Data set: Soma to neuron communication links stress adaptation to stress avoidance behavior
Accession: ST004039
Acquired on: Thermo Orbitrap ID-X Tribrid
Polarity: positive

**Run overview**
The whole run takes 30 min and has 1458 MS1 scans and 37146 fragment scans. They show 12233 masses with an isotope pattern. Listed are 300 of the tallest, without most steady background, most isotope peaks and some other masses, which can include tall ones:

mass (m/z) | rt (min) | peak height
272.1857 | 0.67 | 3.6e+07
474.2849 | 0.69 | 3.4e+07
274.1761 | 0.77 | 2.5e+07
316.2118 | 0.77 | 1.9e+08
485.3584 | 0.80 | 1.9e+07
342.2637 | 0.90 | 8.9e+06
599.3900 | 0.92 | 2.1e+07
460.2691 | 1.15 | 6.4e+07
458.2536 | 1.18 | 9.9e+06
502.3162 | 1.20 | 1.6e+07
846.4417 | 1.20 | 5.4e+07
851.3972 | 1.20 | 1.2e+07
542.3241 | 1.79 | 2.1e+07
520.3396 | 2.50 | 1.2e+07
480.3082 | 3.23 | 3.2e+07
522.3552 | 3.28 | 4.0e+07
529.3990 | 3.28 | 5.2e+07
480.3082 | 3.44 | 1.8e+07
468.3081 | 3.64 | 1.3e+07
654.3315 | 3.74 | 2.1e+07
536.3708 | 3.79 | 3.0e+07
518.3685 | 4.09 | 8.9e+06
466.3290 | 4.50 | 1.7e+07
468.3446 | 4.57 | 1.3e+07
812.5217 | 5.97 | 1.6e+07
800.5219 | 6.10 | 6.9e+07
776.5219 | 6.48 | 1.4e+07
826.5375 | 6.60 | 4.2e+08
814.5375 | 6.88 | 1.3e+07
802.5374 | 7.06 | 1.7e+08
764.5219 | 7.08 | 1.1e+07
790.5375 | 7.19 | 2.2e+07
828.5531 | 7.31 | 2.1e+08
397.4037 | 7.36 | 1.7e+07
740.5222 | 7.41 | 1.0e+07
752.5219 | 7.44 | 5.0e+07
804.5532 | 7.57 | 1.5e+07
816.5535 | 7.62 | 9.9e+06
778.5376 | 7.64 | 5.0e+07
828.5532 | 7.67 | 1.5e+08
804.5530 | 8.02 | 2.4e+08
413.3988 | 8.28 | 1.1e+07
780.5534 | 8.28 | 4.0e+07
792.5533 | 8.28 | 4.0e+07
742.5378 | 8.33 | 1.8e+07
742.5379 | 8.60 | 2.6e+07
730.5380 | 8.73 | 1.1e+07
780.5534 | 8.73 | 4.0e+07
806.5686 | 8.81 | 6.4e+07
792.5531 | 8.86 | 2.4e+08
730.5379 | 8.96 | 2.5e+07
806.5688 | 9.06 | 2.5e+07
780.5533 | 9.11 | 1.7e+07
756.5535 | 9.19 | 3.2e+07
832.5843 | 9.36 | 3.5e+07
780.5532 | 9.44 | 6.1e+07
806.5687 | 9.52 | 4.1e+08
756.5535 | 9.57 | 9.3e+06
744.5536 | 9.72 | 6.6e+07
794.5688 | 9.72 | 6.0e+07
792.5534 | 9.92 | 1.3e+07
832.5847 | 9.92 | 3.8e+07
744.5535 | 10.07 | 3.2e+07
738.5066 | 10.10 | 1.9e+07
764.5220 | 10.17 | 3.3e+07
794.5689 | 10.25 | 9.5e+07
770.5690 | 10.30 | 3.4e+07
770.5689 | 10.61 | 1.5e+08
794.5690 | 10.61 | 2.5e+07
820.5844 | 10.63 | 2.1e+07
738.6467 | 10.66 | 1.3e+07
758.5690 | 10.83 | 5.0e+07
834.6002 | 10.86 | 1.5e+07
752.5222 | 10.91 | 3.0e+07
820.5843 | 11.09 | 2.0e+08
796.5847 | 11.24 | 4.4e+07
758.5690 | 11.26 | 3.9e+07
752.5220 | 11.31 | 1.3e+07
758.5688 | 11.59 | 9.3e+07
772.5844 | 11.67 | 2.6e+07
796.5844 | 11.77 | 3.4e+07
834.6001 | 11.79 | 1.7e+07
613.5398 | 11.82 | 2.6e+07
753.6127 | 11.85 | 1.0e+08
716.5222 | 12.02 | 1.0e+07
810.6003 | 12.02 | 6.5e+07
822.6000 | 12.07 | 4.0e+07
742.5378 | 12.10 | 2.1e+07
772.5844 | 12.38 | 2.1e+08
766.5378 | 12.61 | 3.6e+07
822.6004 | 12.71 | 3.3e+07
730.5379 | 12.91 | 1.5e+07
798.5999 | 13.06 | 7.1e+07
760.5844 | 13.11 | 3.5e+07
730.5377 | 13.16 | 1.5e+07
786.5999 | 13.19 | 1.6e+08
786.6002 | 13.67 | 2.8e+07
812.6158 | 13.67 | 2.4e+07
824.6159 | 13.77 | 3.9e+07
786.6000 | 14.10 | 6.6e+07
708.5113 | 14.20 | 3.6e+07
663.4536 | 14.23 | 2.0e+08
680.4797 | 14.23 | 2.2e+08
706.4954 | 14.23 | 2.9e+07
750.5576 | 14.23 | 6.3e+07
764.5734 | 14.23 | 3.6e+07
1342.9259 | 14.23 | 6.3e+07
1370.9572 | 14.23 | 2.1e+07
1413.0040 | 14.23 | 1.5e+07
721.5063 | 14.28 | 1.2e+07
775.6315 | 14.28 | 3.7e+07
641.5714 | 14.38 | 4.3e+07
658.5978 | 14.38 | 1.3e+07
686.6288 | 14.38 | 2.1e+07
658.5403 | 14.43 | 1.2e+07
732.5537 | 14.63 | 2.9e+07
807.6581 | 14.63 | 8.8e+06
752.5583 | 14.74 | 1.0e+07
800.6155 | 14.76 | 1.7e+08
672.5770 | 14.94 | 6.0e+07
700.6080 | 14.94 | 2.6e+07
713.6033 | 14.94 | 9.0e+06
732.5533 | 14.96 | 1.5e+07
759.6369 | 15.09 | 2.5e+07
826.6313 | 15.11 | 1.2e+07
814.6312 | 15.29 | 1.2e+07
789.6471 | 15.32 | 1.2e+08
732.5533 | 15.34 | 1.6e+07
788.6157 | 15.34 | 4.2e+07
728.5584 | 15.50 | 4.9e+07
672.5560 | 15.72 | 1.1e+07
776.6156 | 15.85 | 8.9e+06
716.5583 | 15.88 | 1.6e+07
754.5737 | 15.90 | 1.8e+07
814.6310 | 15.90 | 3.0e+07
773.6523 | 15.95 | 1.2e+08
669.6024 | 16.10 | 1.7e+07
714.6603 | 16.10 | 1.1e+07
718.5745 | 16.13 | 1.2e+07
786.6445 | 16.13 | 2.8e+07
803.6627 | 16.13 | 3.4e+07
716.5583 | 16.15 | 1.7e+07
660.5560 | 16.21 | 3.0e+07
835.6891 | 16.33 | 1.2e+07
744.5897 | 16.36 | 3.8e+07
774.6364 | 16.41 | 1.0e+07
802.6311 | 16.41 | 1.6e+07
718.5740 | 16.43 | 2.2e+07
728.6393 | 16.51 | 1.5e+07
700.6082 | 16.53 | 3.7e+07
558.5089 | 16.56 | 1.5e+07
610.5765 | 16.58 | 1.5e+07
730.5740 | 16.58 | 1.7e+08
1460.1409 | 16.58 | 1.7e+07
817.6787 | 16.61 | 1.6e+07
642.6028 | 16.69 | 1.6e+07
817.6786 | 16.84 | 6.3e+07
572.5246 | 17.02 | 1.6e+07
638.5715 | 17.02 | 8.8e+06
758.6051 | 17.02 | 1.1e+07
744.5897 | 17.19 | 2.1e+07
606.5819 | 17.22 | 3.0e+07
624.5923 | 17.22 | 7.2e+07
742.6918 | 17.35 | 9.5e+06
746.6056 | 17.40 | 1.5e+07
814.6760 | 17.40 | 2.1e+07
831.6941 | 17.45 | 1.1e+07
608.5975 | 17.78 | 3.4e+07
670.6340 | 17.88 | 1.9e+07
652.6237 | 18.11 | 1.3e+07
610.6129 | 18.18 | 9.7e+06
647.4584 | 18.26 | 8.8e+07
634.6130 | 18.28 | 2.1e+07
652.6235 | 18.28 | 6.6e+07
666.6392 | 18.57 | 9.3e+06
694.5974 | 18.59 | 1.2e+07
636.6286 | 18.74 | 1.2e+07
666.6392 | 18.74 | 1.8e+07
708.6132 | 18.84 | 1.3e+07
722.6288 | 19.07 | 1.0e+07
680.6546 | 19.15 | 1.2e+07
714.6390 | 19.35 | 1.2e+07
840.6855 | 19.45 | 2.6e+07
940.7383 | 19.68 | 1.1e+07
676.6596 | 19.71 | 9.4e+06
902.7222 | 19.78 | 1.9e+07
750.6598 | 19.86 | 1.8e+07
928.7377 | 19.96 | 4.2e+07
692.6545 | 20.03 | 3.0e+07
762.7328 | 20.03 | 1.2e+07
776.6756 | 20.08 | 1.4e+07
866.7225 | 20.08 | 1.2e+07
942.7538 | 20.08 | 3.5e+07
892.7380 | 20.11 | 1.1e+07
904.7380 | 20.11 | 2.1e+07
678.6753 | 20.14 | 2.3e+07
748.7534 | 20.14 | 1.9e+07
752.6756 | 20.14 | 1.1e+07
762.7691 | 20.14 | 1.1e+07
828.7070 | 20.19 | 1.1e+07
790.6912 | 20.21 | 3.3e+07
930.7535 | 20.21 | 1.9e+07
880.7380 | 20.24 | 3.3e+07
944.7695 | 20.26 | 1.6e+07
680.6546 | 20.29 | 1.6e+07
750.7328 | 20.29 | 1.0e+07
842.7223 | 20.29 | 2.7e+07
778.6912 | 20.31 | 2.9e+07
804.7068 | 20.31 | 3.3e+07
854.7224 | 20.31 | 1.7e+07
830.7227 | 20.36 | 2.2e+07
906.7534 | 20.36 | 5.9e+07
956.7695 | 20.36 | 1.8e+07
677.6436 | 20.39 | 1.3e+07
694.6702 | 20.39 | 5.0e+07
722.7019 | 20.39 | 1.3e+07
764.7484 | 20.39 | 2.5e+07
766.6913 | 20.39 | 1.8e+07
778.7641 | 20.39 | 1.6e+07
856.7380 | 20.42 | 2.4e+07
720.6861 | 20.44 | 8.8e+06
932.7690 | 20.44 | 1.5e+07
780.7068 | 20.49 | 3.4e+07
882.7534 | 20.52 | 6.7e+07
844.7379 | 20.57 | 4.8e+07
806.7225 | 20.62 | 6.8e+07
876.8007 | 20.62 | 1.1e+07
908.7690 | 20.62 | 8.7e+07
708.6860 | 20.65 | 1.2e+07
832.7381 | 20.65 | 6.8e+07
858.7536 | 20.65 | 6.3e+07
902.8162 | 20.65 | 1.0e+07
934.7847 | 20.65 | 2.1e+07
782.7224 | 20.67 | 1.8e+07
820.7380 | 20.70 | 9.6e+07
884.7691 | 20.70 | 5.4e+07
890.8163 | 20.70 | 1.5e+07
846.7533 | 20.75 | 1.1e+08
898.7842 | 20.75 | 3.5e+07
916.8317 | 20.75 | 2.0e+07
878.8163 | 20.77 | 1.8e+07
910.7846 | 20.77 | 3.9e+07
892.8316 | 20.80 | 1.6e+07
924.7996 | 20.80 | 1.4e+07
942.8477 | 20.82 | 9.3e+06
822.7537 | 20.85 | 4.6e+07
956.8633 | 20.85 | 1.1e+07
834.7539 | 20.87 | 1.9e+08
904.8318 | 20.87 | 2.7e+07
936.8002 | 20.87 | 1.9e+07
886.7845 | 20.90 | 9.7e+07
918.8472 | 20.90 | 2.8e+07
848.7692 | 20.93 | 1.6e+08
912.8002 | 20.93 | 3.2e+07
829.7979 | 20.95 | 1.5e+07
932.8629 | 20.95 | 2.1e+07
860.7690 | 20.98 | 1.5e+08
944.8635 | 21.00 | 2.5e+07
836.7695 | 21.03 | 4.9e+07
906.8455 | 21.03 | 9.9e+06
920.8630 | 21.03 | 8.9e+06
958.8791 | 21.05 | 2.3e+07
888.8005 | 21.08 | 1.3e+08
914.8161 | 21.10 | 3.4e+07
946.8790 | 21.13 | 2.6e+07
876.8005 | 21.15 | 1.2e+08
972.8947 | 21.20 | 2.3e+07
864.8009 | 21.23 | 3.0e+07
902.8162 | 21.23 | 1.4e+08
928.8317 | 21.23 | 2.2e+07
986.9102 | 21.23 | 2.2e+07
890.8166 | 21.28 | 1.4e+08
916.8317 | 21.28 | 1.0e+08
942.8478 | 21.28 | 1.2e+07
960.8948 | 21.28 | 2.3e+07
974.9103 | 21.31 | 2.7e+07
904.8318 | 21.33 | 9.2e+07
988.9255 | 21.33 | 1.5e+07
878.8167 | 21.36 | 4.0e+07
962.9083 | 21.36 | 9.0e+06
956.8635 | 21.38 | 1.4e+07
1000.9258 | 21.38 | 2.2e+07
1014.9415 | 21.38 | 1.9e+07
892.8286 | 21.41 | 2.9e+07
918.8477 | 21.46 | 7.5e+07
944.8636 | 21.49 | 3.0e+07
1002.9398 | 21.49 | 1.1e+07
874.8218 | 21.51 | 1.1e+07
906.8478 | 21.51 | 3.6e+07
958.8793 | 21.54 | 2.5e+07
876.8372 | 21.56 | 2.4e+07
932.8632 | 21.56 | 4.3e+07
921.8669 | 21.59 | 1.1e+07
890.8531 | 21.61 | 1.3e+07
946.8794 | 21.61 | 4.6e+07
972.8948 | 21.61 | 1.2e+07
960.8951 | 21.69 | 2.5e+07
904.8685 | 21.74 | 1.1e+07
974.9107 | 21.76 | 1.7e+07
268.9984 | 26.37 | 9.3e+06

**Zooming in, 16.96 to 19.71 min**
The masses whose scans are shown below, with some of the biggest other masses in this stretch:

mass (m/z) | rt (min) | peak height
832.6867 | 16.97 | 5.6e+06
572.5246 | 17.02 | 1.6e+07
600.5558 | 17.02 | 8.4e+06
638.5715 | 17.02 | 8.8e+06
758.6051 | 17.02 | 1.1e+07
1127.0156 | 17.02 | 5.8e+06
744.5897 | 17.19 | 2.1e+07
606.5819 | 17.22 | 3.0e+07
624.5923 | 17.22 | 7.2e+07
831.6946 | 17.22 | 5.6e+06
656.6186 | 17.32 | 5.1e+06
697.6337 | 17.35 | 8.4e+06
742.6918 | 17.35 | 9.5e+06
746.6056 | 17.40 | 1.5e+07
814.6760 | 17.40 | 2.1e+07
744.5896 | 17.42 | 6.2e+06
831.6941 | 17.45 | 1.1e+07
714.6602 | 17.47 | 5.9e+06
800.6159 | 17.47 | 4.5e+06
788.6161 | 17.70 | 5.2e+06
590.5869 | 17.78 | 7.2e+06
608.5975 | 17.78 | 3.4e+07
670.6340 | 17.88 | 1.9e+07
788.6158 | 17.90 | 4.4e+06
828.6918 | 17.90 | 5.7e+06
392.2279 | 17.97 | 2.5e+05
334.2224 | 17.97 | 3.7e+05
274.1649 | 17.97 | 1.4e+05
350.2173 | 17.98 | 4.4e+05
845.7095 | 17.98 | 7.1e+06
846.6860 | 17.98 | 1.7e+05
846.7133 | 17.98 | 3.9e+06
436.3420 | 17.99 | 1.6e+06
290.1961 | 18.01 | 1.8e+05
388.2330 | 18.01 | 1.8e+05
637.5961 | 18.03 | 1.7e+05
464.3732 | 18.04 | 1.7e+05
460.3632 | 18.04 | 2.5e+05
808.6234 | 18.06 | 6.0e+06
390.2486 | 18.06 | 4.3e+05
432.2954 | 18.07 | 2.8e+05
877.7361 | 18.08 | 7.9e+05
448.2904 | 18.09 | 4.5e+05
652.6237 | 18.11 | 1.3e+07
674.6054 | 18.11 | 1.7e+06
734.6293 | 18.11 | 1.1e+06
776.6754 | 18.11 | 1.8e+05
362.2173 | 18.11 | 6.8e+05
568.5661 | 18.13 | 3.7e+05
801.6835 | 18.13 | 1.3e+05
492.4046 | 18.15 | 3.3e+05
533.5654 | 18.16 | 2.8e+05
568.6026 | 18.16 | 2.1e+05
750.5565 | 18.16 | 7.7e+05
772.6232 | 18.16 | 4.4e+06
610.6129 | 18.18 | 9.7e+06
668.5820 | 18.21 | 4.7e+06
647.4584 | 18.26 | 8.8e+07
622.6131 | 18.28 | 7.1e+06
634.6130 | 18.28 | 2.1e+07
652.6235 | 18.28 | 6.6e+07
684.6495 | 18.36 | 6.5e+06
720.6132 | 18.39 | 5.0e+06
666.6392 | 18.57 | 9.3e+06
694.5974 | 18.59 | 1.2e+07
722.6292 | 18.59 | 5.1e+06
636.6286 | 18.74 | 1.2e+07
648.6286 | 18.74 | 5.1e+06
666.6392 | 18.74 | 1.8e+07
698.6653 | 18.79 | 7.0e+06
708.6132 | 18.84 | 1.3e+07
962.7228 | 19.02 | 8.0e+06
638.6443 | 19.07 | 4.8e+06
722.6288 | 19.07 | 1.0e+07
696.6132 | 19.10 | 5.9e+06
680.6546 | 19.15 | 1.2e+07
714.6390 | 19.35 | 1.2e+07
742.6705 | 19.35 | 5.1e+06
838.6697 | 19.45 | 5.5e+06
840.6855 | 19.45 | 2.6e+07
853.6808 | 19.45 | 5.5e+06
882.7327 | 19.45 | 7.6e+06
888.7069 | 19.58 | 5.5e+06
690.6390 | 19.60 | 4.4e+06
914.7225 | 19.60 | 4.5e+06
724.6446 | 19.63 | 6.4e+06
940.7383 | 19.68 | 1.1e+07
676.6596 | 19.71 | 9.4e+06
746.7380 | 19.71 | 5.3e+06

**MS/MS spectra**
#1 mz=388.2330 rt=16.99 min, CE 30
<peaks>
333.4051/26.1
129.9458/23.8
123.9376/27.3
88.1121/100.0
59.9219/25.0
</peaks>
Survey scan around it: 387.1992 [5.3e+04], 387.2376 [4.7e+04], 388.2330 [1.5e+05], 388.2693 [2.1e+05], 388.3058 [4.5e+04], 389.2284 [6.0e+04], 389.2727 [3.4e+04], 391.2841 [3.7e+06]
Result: Small ions: 88.1121 C5H14N+. Formula: undetermined. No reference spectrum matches. The spectrum may be mixed.

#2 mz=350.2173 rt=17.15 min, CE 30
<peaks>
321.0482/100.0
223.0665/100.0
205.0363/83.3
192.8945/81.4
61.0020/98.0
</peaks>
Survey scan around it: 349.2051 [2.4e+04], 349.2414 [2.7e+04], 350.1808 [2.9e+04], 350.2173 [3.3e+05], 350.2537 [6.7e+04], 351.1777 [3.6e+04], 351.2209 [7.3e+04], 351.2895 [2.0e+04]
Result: Best ion formula, uncertain: C16H32NO7+. This ion alone may not settle the call. Some main peaks are unassigned, so the spectrum may be mixed.

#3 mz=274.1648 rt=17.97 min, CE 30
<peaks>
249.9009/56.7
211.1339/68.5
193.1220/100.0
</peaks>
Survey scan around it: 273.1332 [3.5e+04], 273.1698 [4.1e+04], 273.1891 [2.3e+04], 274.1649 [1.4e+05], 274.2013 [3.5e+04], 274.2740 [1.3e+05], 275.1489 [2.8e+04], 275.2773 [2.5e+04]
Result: Best ion formula, uncertain: C13H24NO5+. The spectrum may be mixed.

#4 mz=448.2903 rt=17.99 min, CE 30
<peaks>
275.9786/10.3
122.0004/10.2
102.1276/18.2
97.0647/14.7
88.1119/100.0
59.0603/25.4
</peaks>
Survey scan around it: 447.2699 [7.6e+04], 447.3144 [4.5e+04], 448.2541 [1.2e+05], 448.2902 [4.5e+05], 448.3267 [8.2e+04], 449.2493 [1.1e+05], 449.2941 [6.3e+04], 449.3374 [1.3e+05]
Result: Small ions: 102.1276 C6H16N+, 97.0647 C6H9O+, 88.1119 C5H14N+, 59.0603 C2H7N2+. Formula: undetermined. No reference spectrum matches.

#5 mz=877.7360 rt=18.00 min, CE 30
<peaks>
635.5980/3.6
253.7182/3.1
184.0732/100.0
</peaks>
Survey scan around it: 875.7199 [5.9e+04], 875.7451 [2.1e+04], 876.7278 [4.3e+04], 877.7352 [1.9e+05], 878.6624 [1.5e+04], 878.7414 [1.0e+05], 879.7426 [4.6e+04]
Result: Likely the lipid PC 41:0 (C49H98NO8P, [M+NH4]+).
Peaks: 184.0732 C5H15NO4P+

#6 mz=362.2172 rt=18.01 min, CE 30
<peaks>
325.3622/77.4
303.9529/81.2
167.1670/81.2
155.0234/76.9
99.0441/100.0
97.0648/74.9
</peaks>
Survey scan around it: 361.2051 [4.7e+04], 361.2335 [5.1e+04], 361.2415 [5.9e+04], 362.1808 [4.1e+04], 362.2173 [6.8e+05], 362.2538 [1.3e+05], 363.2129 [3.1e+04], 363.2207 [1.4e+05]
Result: Best ion formula, uncertain: C17H32NO7+. A better scan would help confirm this.
Peaks: 97.0648 C6H9O+; 99.0441 C5H7O2+

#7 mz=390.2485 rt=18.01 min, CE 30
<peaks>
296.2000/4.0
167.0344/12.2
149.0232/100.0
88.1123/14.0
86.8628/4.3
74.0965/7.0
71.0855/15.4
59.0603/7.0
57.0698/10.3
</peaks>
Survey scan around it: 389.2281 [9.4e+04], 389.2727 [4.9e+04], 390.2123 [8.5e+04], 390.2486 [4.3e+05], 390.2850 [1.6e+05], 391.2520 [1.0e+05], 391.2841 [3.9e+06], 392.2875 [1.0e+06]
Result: Small ions: 88.1123 C5H14N+, 74.0965 C4H12N+, 71.0855 C5H11+, 59.0603 C2H7N2+, 57.0698 C4H9+. Formula: undetermined. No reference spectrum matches.

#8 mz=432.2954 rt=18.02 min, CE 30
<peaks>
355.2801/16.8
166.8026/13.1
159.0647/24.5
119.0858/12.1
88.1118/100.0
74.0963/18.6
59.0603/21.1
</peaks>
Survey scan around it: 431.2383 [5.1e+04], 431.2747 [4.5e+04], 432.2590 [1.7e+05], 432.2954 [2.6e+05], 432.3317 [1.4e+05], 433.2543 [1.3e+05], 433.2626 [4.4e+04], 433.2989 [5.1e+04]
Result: Best ion formula, uncertain: C22H42NO7+. A better scan would help confirm this. The spectrum may be mixed.
Peaks: 74.0963 C4H12N+; 88.1118 C5H14N+; 119.0858 C9H11+; 159.0647 C7H11O4+

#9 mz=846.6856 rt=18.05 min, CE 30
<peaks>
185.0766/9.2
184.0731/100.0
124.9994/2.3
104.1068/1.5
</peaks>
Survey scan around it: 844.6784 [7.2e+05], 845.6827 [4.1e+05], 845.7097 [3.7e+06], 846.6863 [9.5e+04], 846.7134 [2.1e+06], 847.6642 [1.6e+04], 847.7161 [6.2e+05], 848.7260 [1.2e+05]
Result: [M+H]+ of PC 40:1, C48H94NO8P. The selected precursor is its M+2 isotope peak. The spectrum may be mixed.

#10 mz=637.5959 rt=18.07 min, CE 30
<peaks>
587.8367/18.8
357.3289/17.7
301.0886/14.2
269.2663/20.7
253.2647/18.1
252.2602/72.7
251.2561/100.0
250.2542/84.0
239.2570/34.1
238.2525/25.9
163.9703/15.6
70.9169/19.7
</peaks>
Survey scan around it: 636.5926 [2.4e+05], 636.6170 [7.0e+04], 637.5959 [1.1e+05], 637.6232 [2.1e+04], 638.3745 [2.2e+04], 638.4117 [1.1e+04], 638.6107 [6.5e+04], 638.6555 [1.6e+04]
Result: Ion formula C40H78NO4+; adduct and structure open. The selected precursor is its M+1 isotope peak.

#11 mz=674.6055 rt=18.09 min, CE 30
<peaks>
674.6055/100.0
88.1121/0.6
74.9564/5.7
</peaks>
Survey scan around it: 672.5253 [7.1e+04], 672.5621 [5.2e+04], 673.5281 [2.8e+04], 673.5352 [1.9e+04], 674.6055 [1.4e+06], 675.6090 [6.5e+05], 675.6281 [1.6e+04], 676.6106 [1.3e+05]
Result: Ion formula C41H81NNaO4+; adduct and structure open. This ion alone may not settle the call.

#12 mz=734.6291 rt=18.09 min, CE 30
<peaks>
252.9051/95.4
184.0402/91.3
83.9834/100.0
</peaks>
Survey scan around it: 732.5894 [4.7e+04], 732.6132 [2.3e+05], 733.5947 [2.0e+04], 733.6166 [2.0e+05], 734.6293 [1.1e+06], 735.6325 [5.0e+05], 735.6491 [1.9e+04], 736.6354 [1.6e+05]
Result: Best ion formula, uncertain: C45H84NO6+. A better scan would help confirm this.

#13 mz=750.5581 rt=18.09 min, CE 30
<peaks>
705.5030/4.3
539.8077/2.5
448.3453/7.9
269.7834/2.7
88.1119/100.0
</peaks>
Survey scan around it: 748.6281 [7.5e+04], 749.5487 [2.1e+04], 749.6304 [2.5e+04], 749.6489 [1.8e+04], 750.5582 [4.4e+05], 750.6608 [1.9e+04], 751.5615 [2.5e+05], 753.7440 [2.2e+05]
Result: Small ions: 88.1119 C5H14N+. Candidate ion formulas, none certain: C47H77NO4P+ 0.20. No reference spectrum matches.

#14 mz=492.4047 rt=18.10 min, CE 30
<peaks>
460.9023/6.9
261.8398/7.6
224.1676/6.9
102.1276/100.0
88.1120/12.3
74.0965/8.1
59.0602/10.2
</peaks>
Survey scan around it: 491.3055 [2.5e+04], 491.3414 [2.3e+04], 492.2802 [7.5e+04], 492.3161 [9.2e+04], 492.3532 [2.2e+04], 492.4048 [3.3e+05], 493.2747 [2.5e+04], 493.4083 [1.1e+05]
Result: Best ion formula, uncertain: C30H54NO4+.
Peaks: 74.0965 C4H12N+; 88.1120 C5H14N+; 102.1276 C6H16N+

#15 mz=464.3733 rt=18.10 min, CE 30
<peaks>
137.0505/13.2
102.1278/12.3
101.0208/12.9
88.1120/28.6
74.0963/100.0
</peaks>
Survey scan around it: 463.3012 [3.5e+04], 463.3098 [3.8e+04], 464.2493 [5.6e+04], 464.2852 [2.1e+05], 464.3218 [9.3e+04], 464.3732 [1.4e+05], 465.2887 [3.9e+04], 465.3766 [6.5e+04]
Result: Best ion formula, uncertain: C28H50NO4+. The spectrum may be mixed.
Peaks: 74.0963 C4H12N+; 88.1120 C5H14N+; 102.1278 C6H16N+

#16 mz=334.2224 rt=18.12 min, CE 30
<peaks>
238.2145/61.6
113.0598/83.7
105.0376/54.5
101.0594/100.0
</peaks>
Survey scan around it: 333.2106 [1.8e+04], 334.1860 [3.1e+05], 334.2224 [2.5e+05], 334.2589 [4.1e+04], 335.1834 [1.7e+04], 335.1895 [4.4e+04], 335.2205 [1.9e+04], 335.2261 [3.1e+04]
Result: Best ion formula, uncertain: C16H32NO6+. A better scan would help confirm this. The spectrum may be mixed.
Peaks: 101.0594 C5H9O2+; 113.0598 C6H9O2+

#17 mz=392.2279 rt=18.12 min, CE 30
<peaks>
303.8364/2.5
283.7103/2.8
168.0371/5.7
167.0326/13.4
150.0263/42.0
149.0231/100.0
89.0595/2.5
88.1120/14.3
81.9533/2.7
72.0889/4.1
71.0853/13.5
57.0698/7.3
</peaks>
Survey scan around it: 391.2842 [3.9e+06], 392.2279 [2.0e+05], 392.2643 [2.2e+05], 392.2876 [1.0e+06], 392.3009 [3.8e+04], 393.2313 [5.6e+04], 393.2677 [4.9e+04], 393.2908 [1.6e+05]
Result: Best ion formula, uncertain: C18H34NO8+. This ion alone may not settle the call. The spectrum may be mixed.
Peaks: 57.0698 C4H9+; 71.0853 C5H11+; 88.1120 C5H14N+; 149.0231 C8H5O3+; 167.0326 C8H7O4+

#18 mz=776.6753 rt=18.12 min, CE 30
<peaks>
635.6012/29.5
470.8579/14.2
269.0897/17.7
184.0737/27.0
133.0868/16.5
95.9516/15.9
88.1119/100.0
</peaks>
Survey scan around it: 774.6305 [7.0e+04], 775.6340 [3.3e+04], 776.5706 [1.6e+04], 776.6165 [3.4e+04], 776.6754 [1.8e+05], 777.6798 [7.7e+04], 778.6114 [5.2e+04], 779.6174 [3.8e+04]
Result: Best ion formula, uncertain: C48H90NO6+. A better scan would help confirm this.

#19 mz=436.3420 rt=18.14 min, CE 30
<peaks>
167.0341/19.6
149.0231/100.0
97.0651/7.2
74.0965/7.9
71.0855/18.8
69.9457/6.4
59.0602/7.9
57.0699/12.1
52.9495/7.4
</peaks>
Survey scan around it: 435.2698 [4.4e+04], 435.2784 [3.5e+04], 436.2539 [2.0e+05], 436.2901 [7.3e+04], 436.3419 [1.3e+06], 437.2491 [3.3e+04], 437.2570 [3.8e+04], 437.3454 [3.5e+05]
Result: Ion C26H46NO4+, likely [M+NH4]+ of C26H42O4; structure open.
Peaks: 57.0699 C4H9+; 71.0855 C5H11+; 97.0651 C6H9O+; 149.0231 C8H5O3+; 167.0341 C8H7O4+
Possible structures for C26H42O4 [M+NH4]+ (probability): Dinonyl phthalate, CCCCCCCCCOC(=O)c1ccccc1C(=O)OCCCCCCCCC 0.11; Octyl decyl phthalate, CCCCCCCCCCOC(=O)c1ccccc1C(=O)OCCCCCCCC 0.05; 1-O-heptyl 2-O-undecyl benzene-1,2-dicarboxylate, CCCCCCCCCCCOC(=O)c1ccccc1C(=O)OCCCCCCC 0.04; bis(2-ethylheptyl) benzene-1,2-dicarboxylate, CCCCCC(CC)COC(=O)c1ccccc1C(=O)OCC(CC)CCCCC 0.03; something else 0.77

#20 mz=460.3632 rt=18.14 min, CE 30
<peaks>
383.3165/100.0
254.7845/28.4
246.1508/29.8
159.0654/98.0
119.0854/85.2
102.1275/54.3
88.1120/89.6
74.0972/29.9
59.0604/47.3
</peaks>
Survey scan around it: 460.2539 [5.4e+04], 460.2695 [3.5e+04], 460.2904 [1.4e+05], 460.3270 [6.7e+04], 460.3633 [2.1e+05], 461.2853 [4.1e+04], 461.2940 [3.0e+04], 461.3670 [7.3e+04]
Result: Ion formula C25H50NO6+; adduct and structure open. The spectrum may be mixed.
Peaks: 119.0854 C9H11+; 159.0654 C7H11O4+

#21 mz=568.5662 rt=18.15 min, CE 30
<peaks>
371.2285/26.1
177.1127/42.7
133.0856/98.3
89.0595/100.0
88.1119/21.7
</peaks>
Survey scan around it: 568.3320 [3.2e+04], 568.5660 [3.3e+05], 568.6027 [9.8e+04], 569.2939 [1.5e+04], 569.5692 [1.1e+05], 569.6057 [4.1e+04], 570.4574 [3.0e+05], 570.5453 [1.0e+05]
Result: Ion formula C36H74NO3+; adduct and structure open. A better scan would help confirm this.
Peaks: 88.1119 C5H14N+

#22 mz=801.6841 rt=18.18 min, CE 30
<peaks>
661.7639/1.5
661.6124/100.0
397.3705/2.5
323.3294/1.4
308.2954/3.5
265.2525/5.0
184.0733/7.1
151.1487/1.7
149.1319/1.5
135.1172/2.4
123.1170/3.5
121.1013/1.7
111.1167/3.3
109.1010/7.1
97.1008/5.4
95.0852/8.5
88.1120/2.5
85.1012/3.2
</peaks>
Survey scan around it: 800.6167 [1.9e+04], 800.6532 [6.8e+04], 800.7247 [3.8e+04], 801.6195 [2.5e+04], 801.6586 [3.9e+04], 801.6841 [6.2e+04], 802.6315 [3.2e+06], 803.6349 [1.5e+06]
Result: Small ions: 109.1010 C8H13+, 97.1008 C7H13+, 95.0852 C7H11+. Formula: undetermined. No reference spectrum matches. The spectrum may be mixed.

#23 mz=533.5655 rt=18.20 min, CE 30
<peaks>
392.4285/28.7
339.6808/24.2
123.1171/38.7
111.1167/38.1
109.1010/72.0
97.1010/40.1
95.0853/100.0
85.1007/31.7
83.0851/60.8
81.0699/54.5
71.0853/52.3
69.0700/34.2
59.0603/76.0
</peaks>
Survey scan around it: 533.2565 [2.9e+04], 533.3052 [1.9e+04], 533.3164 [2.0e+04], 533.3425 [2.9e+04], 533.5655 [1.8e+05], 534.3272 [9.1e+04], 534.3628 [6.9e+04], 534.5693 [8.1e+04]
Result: Small ions: 111.1167 C8H15+, 109.1010 C8H13+, 97.1010 C7H13+, 95.0853 C7H11+, 85.1007 C6H13+, 83.0851 C6H11+, 81.0699 C6H9+, 71.0853 C5H11+, 69.0700 C5H9+, 59.0603 C2H7N2+. Formula: undetermined. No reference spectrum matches. The spectrum may be mixed.

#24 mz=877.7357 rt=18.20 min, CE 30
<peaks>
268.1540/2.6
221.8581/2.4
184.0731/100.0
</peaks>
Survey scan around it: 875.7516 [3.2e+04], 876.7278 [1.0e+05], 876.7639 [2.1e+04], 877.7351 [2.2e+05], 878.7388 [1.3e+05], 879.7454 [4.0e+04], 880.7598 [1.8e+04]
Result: Best ion formula, uncertain: C49H102N2O8P+.
Peaks: 184.0731 C5H15NO4P+

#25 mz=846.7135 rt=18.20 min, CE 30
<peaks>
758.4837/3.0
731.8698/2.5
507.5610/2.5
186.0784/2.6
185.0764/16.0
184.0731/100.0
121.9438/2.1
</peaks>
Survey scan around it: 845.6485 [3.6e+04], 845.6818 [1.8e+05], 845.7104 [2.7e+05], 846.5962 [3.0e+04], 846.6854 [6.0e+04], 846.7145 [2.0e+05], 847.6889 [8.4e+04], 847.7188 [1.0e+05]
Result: Ion formula C48H98N2O7P+; adduct and structure open. The selected precursor is its M+1 isotope peak.

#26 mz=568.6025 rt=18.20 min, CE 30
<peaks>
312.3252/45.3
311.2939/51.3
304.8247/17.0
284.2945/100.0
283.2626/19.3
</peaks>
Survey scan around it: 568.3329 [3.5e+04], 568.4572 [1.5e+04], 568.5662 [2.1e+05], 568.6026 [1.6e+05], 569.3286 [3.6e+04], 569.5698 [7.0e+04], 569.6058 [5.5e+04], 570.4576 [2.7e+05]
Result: Best ion formula, uncertain: C37H78NO2+. The spectrum may be mixed.
Peaks: 283.2626 C18H35O2+; 284.2945 C18H38NO+; 311.2939 C20H39O2+; 312.3252 C20H42NO+

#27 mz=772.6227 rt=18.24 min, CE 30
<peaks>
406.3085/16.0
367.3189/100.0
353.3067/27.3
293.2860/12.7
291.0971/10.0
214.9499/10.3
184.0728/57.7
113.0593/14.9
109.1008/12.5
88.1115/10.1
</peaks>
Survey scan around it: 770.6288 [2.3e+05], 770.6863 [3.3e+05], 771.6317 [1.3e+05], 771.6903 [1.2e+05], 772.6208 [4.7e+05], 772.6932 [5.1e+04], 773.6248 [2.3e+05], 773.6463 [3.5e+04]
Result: [M+H]+ of PC O-36:2, C44H86NO7P (rule-based lipid annotation).
Peaks: 88.1115 C5H14N+; 109.1008 C8H13+; 113.0593 C6H9O2+; 184.0728 C5H15NO4P+; 353.3067 C25H39N+•; 367.3189 C23H43O3+; 406.3085 C28H40NO+

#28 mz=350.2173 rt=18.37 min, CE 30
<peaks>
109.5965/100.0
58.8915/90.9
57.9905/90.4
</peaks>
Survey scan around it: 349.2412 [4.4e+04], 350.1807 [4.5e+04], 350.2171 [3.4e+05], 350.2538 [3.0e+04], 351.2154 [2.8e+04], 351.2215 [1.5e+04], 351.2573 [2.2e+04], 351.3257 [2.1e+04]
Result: Ion formula C16H32NO7+; adduct and structure open. A better scan would help confirm this. Some main peaks are unassigned, so the spectrum may be mixed.

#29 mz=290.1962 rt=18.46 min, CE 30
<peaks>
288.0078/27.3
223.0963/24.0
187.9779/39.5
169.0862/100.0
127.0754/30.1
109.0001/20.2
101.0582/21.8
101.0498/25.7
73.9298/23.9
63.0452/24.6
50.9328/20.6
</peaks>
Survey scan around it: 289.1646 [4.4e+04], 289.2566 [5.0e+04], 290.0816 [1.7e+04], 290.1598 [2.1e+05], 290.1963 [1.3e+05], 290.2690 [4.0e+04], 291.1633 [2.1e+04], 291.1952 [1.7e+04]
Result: Best ion formula, uncertain: C14H28NO5+. The call may need more than this one scan. Some main peaks are unassigned, so the spectrum may be mixed. The spectrum may be mixed.

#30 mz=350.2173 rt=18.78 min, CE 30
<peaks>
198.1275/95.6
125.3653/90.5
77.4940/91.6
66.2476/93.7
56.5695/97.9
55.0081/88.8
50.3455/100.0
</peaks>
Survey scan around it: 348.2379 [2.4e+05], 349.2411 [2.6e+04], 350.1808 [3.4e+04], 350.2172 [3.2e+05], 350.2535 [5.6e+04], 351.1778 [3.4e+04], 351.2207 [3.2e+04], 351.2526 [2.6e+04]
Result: Ion formula C16H32NO7+; adduct and structure open. A better scan would help confirm this. Some main peaks are unassigned, so the spectrum may be mixed.

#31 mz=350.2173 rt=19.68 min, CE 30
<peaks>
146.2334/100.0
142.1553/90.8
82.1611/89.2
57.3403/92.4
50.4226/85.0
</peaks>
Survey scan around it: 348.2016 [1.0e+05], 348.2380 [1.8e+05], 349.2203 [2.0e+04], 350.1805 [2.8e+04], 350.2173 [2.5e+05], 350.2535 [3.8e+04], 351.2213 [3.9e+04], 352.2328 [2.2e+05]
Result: Best ion formula, uncertain: C16H32NO7+. This ion alone may not settle the call. Some main peaks are unassigned, so the spectrum may be mixed.

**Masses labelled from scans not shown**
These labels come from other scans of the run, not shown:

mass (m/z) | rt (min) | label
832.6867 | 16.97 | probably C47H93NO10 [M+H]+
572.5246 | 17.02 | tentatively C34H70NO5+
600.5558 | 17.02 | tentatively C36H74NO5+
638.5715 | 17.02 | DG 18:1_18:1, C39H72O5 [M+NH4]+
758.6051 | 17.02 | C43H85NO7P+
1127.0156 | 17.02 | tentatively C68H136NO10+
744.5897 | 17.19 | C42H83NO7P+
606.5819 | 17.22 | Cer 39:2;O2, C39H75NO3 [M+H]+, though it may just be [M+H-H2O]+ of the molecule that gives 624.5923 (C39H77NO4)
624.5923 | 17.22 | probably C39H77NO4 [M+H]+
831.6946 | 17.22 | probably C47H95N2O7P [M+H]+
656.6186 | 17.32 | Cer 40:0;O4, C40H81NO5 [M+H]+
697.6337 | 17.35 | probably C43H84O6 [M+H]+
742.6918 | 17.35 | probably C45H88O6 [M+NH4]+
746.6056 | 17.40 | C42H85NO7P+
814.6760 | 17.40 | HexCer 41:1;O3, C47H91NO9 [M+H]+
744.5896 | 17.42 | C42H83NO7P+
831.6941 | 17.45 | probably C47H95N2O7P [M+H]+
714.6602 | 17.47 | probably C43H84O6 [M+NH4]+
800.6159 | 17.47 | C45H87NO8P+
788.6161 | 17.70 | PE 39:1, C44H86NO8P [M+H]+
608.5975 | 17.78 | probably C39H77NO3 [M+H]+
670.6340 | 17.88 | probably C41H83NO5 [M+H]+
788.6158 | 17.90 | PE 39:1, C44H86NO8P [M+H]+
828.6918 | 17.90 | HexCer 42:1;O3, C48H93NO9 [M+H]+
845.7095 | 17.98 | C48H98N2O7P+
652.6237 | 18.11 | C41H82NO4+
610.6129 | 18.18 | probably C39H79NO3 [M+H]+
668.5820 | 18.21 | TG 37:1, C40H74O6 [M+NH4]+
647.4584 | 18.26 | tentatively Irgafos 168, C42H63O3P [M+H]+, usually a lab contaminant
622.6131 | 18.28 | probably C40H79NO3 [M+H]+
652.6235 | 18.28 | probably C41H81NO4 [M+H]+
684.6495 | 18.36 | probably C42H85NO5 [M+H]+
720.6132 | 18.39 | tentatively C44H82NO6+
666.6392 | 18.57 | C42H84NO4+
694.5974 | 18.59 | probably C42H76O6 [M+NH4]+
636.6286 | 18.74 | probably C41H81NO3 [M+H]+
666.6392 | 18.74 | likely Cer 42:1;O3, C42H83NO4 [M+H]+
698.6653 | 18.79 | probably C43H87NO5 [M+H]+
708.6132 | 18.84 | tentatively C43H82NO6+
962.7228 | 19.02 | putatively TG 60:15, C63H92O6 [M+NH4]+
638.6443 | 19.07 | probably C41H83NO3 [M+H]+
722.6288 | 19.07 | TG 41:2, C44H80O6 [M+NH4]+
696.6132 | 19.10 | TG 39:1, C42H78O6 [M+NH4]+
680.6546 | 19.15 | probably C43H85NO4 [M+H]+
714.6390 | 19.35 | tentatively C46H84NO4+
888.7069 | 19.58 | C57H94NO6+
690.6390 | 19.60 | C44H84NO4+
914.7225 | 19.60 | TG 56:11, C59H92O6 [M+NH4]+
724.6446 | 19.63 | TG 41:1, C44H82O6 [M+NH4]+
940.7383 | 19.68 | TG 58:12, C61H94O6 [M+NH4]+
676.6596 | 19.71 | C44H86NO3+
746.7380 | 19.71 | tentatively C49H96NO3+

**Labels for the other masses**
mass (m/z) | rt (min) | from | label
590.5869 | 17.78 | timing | probably [M+H-H2O]+ of the molecule that gives 608.5975 (C39H77NO3)
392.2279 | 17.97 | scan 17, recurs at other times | tentatively C18H34NO8+ (the spectrum may be mixed) (perhaps background, or a peak's tail)
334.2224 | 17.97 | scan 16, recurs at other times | tentatively C16H32NO6+ (the spectrum may be mixed) (perhaps background, or a peak's tail)
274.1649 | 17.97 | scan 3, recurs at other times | tentatively C13H24NO5+ (the spectrum may be mixed) (perhaps background, or a peak's tail)
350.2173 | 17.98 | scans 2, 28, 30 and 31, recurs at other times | tentatively C16H32NO7+ (the spectrum may be mixed) (perhaps background, or a peak's tail)
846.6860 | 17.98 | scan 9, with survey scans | probably an isotope peak of 844.6783
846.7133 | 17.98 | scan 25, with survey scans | probably an isotope peak of 845.7095
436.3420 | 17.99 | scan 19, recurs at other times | probably C26H42O4 [M+NH4]+ (perhaps background, or a peak's tail)
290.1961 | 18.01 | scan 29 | tentatively C14H28NO5+ (the spectrum may be mixed)
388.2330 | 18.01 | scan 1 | unlabelled
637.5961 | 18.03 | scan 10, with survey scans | probably an isotope peak of 636.5926
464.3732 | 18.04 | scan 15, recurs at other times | tentatively C28H50NO4+ (the spectrum may be mixed) (perhaps background, or a peak's tail)
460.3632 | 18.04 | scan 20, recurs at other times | C25H50NO6+ (the spectrum may be mixed) (perhaps background, or a peak's tail)
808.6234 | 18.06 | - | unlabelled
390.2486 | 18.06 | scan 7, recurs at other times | unlabelled (perhaps background, or a peak's tail)
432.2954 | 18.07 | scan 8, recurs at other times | tentatively C22H42NO7+ (the spectrum may be mixed) (perhaps background, or a peak's tail)
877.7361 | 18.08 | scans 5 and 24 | likely PC 41:0, C49H98NO8P [M+NH4]+
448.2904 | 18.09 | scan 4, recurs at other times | unlabelled (perhaps background, or a peak's tail)
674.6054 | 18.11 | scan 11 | probably C41H81NNaO4+
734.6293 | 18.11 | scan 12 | tentatively C45H84NO6+
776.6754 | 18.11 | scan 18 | tentatively C48H90NO6+
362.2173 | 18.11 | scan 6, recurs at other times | tentatively C17H32NO7+ (perhaps background, or a peak's tail)
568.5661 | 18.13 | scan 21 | probably C36H74NO3+
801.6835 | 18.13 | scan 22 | unlabelled
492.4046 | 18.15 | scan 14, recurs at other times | tentatively C30H54NO4+ (perhaps background, or a peak's tail)
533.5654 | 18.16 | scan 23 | unlabelled
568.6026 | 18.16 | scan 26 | tentatively C37H78NO2+ (the spectrum may be mixed)
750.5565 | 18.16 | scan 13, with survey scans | probably an isotope peak of 749.5473
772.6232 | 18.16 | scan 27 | PC O-36:2, C44H86NO7P [M+H]+
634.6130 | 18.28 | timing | probably [M+H-H2O]+ of the molecule that gives 652.6235 (C41H81NO4)
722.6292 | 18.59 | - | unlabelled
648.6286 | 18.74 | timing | probably [M+H-H2O]+ of the molecule that gives 666.6392 (likely Cer 42:1;O3)
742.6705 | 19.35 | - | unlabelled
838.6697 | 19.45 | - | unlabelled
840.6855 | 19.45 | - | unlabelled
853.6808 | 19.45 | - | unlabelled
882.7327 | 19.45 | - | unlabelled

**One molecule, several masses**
- At 17.78 min, 2 masses probably come from one molecule, C39H77NO3: 608.5975 [M+H]+ and 590.5869 [M+H-H2O]+.
- At 18.28 min, 2 masses probably come from one molecule, C41H81NO4: 652.6235 [M+H]+ and 634.6130 [M+H-H2O]+.
- At 18.74 min, 2 masses probably come from one molecule, likely Cer 42:1;O3 (C42H83NO4): 666.6392 [M+H]+ and 648.6286 [M+H-H2O]+.